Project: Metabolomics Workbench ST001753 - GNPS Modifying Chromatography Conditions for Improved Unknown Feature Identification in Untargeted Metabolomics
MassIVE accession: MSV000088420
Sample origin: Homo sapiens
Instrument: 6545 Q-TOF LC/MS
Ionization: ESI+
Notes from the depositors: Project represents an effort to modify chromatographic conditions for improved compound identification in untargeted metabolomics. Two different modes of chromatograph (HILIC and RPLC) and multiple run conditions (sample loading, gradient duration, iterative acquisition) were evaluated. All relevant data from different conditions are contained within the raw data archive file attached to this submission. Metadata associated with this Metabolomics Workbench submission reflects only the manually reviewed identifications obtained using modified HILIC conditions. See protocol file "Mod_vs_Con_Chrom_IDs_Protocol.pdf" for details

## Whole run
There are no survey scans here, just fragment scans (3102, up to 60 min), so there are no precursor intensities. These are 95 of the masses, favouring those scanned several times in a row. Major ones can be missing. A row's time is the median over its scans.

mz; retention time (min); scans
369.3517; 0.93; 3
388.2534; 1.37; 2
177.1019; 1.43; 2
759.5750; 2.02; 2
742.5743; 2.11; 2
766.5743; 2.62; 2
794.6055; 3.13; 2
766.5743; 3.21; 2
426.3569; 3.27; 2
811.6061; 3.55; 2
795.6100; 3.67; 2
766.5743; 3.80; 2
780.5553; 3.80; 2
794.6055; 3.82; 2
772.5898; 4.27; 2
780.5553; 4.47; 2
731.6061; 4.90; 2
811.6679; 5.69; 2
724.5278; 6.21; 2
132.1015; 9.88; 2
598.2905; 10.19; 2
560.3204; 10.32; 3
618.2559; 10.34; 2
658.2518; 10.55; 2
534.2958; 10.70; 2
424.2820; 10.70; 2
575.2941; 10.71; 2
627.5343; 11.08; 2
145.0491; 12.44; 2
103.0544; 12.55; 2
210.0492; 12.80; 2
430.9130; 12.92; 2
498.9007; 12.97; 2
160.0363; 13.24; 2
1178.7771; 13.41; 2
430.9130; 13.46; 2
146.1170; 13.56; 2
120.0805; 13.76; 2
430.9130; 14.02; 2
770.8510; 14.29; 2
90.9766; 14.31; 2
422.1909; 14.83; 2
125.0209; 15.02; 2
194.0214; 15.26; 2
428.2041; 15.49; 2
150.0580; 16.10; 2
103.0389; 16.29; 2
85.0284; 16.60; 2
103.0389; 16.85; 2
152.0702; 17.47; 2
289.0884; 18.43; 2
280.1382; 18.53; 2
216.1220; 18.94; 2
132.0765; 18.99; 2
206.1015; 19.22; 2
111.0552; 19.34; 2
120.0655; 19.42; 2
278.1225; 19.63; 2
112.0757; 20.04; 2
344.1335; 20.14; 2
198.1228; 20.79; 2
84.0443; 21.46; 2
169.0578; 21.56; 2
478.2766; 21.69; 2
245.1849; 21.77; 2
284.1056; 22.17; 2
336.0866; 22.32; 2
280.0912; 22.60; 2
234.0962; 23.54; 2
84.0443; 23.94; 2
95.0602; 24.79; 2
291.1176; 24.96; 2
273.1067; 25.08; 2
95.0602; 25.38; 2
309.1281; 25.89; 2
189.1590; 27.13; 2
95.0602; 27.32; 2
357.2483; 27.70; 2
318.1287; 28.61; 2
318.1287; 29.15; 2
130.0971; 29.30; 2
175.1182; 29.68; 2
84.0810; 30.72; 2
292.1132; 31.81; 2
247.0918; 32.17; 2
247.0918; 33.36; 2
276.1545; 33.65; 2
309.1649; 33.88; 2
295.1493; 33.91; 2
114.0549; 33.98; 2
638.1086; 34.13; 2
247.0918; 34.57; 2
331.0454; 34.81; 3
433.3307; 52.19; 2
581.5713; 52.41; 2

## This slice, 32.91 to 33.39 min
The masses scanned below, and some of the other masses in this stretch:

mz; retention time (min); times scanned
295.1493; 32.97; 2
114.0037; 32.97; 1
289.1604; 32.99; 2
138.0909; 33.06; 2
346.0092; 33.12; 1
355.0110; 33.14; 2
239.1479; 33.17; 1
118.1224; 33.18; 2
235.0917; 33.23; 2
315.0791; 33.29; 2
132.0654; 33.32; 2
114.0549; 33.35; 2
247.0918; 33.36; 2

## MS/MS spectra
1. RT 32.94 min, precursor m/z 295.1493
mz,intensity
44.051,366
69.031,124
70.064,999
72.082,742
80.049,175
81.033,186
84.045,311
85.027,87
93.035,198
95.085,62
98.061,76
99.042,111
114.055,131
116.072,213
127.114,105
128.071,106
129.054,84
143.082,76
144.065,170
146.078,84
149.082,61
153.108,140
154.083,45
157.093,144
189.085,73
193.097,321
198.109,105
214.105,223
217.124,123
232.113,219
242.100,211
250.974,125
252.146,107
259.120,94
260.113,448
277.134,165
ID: C11H23N2O7+; most likely C11H22N2O7 as [M+H]+. No structure assigned. This scan alone may not settle the call.
Candidates for C11H22N2O7 [M+H]+, with the chance of each: NCCCC(NCC(=O)C(O)C(O)C(O)CO)C(=O)O 0.13; NC(CCCNCC(=O)C(O)C(O)C(O)CO)C(=O)O (in silico) 0.05; none of these 0.82
Annotated peaks: 44.051: C2H6N+; 70.064: C4H8N+; 72.082: C4H10N+; 80.049: C5H6N+; 81.033: C5H5O+; 84.045: C4H6NO+; 85.027: C4H5O2+; 93.035: C6H5O+; 95.085: C7H11+; 98.061: C5H8NO+; 114.055: C5H8NO2+; 116.072: C5H10NO2+; 128.071: C6H10NO2+; 129.054: C6H9O3+; 143.082: C6H11N2O2+; 144.065: C6H10NO3+; 149.082: C6H13O4+; 189.085: C7H13N2O4+; 193.097: C10H13N2O2+; 252.146: C10H22NO6+ (loss of HNCO); 260.113: C11H18NO6+ (loss of H2O + NH3)

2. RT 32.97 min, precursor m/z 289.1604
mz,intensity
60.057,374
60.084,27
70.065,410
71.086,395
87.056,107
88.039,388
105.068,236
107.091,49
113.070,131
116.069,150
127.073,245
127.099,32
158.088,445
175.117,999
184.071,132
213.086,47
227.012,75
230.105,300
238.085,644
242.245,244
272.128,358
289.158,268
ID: By mass alone: 116.069 C5H10NO2+, 88.039 C3H6NO2+, 87.056 C3H7N2O+, 71.086 C5H11+, 70.065 C4H8N+. Commonly read as 70.065 (proline immonium), though other structures fit.

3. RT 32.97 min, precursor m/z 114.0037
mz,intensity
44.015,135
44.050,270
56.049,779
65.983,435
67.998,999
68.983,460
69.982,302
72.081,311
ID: Precursor loses CH3NO to 68.983, CH2O2 to 67.998.

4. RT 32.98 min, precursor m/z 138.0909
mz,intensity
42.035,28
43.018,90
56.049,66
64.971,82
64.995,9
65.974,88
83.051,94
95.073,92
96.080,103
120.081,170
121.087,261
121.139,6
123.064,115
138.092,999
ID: C8H12NO+; most likely C8H11NO as [M+H]+. No structure assigned.

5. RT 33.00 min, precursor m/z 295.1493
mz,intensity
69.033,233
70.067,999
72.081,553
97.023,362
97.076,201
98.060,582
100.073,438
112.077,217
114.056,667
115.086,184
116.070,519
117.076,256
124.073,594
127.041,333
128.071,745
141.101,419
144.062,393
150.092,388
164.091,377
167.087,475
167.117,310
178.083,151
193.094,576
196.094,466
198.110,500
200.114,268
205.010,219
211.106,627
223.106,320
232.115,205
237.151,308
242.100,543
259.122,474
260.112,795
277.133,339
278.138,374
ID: C11H23N2O7+; most likely C11H22N2O7 as [M+H]+. No structure assigned. Likely class: Carboxylic acids and derivatives. This scan alone may not settle the call.
Candidates for C11H22N2O7 [M+H]+, with the chance of each: NCCCC(NCC(=O)C(O)C(O)C(O)CO)C(=O)O 0.14; NC(CCCNCC(=O)C(O)C(O)C(O)CO)C(=O)O (in silico) 0.06; none of these 0.80
Annotated peaks: 69.033: C4H5O+; 72.081: C4H10N+; 97.076: C5H9N2+; 98.060: C5H8NO+; 112.077: C6H10NO+; 114.056: C5H8NO2+; 115.086: C5H11N2O+; 116.070: C5H10NO2+; 128.071: C6H10NO2+; 150.092: C9H12NO+; 164.091: C6H14NO4+; 167.117: C9H15N2O+; 211.106: C10H15N2O3+; 223.106: C11H15N2O3+; 242.100: C11H16NO5+ (loss of 2 H2O + NH3); 260.112: C11H18NO6+ (loss of H2O + NH3)

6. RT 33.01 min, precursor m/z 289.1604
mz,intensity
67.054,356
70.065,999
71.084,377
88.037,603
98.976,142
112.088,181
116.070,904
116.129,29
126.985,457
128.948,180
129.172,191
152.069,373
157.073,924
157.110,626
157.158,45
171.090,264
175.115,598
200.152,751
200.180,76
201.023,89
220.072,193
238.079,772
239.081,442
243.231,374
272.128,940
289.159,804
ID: By mass alone: 116.070 C5H10NO2+, 71.084 C5H11+, 70.065 C4H8N+. Commonly read as 70.065 (proline immonium), though other structures fit.

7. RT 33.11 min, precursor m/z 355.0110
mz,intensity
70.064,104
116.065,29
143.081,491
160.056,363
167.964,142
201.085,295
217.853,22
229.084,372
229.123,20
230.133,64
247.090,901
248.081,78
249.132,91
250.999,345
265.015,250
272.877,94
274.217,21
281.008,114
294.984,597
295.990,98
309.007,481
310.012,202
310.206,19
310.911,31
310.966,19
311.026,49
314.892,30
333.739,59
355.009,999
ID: Precursor loses CH2O2 to 309.007. By mass alone: 70.064 C4H8N+.

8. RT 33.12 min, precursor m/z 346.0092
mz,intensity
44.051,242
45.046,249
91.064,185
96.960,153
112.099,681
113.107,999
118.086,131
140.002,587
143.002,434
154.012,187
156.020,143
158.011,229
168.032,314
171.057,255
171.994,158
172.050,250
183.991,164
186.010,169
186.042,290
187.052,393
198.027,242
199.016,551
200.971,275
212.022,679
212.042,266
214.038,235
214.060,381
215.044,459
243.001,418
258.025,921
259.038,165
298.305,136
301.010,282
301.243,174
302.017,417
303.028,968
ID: By mass alone: 118.086 C5H12NO2+, 113.107 C6H13N2+, 44.051 C2H6N+.

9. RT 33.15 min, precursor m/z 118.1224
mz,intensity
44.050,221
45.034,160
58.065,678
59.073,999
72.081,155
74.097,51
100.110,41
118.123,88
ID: Likely N,N-Diethylethanolamine, CCN(CC)CCO (C6H15NO, [M+H]+). Likely class: Organonitrogen compounds.
Candidates for C6H15NO [M+H]+, with the chance of each: N,N-Diethylethanolamine, CCN(CC)CCO 0.80; none of these 0.20
Annotated peaks: 44.050: C2H6N+ (loss of C4H10O); 45.034: C2H5O+ (loss of C4H11N); 58.065: C3H8N+ (loss of C3H8O); 72.081: C4H10N+ (loss of C2H6O); 74.097: C4H12N+ (loss of C2H4O); 118.123: precursor

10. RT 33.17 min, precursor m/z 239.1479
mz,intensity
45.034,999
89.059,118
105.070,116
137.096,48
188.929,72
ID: Tentatively pentaethylene glycol, OCCOCCOCCOCCOCCO or a related isomer (C10H22O6, [M+H]+). This scan alone may not settle the call.
Candidates for C10H22O6 [M+H]+, with the chance of each: pentaethylene glycol, OCCOCCOCCOCCOCCO 0.41; none of these 0.59
Annotated peaks: 45.034: C2H5O+; 89.059: C4H9O2+; 105.070: C8H9+; 137.096: C9H13O+

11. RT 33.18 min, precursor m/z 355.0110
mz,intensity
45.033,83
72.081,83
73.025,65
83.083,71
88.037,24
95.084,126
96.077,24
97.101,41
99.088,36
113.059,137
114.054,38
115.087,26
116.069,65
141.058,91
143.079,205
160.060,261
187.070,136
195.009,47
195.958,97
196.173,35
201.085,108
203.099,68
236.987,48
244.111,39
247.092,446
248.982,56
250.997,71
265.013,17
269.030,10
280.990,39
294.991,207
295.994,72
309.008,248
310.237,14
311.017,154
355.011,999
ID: Precursor loses CH2O2 to 309.008, C2H4O2 to 294.991. By mass alone: 116.069 C5H10NO2+, 115.087 C5H11N2O+, 97.101 C7H13+, 72.081 C4H10N+, 45.033 C2H5O+.

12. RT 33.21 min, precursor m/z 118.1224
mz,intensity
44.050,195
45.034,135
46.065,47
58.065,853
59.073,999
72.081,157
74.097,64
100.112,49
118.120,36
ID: Likely N,N-Diethylethanolamine, CCN(CC)CCO (C6H15NO, [M+H]+). Likely class: Organonitrogen compounds.
Candidates for C6H15NO [M+H]+, with the chance of each: N,N-Diethylethanolamine, CCN(CC)CCO 0.80; none of these 0.20
Annotated peaks: 44.050: C2H6N+ (loss of C4H10O); 45.034: C2H5O+ (loss of C4H11N); 46.065: C2H8N+ (loss of C4H8O); 58.065: C3H8N+ (loss of C3H8O); 72.081: C4H10N+ (loss of C2H6O); 74.097: C4H12N+ (loss of C2H4O); 100.112: C6H14N+ (loss of H2O)

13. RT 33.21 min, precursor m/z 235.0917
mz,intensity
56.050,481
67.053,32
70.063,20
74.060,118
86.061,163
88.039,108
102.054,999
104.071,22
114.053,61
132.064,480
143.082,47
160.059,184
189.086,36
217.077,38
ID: Tentatively Ethylenediaminetriacetic acid, O=C(O)CNCCN(CC(=O)O)CC(=O)O (C8H14N2O6, [M+H]+). Likely class: Carboxylic acids and derivatives.
Candidates for C8H14N2O6 [M+H]+, with the chance of each: Ethylenediaminetriacetic acid, O=C(O)CNCCN(CC(=O)O)CC(=O)O 0.50; none of these 0.50
Annotated peaks: 56.050: C3H6N+; 74.060: C3H8NO+; 86.061: C4H8NO+; 88.039: C3H6NO2+; 102.054: C4H8NO2+; 132.064: C5H10NO3+; 143.082: C6H11N2O2+ (loss of C2H4O4); 160.059: C6H10NO4+ (loss of C2H5NO2)

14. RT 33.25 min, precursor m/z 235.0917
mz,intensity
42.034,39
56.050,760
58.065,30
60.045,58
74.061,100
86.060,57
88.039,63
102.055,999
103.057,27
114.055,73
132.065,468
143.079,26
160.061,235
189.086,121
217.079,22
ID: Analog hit: EDTA | O=C(O)CN(CCN(CC(=O)O)CC(=O)O)CC(=O)O | [M+H]+ | delta -58.0055 | -C2H2O2. That gives C8H14N2O6 ([M+H]+). The formula is firmer than the structure.
Annotated peaks: 56.050: C3H6N+; 60.045: C2H6NO+; 74.061: C3H8NO+; 86.060: C4H8NO+; 88.039: C3H6NO2+; 102.055: C4H8NO2+; 114.055: C5H8NO2+; 132.065: C5H10NO3+; 160.061: C6H10NO4+ (loss of C2H5NO2); 189.086: C7H13N2O4+ (loss of CH2O2)

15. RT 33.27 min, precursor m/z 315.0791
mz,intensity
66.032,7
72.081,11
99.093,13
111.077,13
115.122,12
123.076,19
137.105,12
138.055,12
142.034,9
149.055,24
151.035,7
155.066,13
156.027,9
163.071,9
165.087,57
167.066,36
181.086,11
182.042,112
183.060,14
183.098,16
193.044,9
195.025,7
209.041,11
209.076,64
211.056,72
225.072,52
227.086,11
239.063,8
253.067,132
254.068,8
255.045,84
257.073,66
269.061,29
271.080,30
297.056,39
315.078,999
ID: Tentatively EDTA, O=C(O)CN(CCN(CC(=O)O)CC(=O)O)CC(=O)O or a related isomer (C10H16N2O8, [M+Na]+). This scan alone may not settle the call.
Candidates for C10H16N2O8 [M+Na]+, with the chance of each: EDTA, O=C(O)CN(CCN(CC(=O)O)CC(=O)O)CC(=O)O 0.45; none of these 0.55
Annotated peaks: 66.032: C2H5NNa+; 72.081: C4H10N+; 99.093: C5H11N2+; 111.077: C5H12NaO+; 115.122: C6H15N2+; 137.105: C6H14N2Na+; 138.055: C7H8NO2+; 142.034: C2H8NO6+; 149.055: C4H9N2O4+; 155.066: C3H11N2O5+; 156.027: C4H7NNaO4+; 163.071: C5H11N2O4+; 167.066: C4H11N2O5+; 182.042: C6H9NNaO4+; 183.060: C4H11N2O6+; 209.076: C6H13N2O6+; 227.086: C6H15N2O7+ (loss of C4HNaO); 239.063: C8H12N2NaO5+ (loss of C2H4O3); 255.045: C9H12NaO7+ (loss of CH4N2O); 257.073: C8H14N2NaO6+ (loss of C2H2O2); 315.078: precursor

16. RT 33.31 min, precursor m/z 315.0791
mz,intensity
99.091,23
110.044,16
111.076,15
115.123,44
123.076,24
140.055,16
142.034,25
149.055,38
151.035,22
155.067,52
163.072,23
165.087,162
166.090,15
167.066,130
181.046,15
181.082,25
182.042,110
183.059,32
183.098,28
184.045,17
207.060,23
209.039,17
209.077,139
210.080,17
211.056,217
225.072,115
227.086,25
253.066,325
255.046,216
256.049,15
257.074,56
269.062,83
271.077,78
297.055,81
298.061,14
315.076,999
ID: Ranked ion formulas (unconfirmed): C10H16N2NaO8+, score 0.18. By mass alone: 99.091 C5H11N2+.

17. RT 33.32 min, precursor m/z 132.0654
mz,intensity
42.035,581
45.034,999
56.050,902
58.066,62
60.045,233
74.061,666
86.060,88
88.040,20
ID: Ion formula C5H10NO3+; adduct and structure open.
Annotated peaks: 42.035: C2H4N+ (loss of C3H6O3); 45.034: C2H5O+ (loss of C3H5NO2); 56.050: C3H6N+ (loss of C2H4O3); 58.066: C3H8N+ (loss of C2H2O3); 60.045: C2H6NO+ (loss of C3H4O2); 74.061: C3H8NO+ (loss of C2H2O2); 86.060: C4H8NO+ (loss of CH2O2)

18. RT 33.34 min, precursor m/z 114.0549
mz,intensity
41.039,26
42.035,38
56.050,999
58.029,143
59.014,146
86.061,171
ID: C5H8NO2+; most likely C5H7NO2 as [M+H]+. No structure assigned.
Candidates for C5H7NO2 [M+H]+, with the chance of each: N-Methylsuccinimide, CN1C(=O)CCC1=O 0.09; 2-ethylidene-1,3-oxazolidin-4-one, CC=C1NC(=O)CO1 0.03; none of these 0.88
Annotated peaks: 56.050: C3H6N+ (loss of C2H2O2); 58.029: C2H4NO+ (loss of C3H4O); 59.014: C2H3O2+ (loss of C3H5N); 86.061: C4H8NO+ (loss of CO)

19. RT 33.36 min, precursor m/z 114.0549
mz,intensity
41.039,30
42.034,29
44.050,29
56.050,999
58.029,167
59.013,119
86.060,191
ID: C5H8NO2+; most likely C5H7NO2 as [M+H]+. No structure assigned.
Candidates for C5H7NO2 [M+H]+, with the chance of each: N-Methylsuccinimide, CN1C(=O)CCC1=O 0.18; 2-ethylidene-1,3-oxazolidin-4-one, CC=C1NC(=O)CO1 0.03; none of these 0.79
Annotated peaks: 56.050: C3H6N+ (loss of C2H2O2); 58.029: C2H4NO+ (loss of C3H4O); 59.013: C2H3O2+ (loss of C3H5N); 86.060: C4H8NO+ (loss of CO)

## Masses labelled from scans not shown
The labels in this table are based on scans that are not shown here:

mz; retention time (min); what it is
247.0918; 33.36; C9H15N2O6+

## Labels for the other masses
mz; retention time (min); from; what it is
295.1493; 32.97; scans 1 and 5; probably C11H22N2O7 [M+H]+
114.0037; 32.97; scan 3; unknown
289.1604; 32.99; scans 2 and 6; unknown
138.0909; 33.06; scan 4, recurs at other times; probably C8H11NO [M+H]+ (perhaps background, or a peak's tail)
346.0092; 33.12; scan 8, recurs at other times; unknown (perhaps background, or a peak's tail)
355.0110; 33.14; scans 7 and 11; unknown
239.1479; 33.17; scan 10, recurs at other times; tentatively pentaethylene glycol or an isomer, C10H22O6 [M+H]+, usually a lab contaminant (perhaps background, or a peak's tail)
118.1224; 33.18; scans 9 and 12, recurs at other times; likely N,N-Diethylethanolamine, C6H15NO [M+H]+, usually a lab contaminant (perhaps background, or a peak's tail)
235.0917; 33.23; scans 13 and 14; tentatively Ethylenediaminetriacetic acid, C8H14N2O6 [M+H]+
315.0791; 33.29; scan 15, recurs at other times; tentatively EDTA or an isomer, C10H16N2O8 [M+Na]+, usually a lab contaminant (perhaps background, or a peak's tail)
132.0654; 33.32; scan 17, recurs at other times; C5H10NO3+ (perhaps background, or a peak's tail)
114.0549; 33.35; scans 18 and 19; probably C5H7NO2 [M+H]+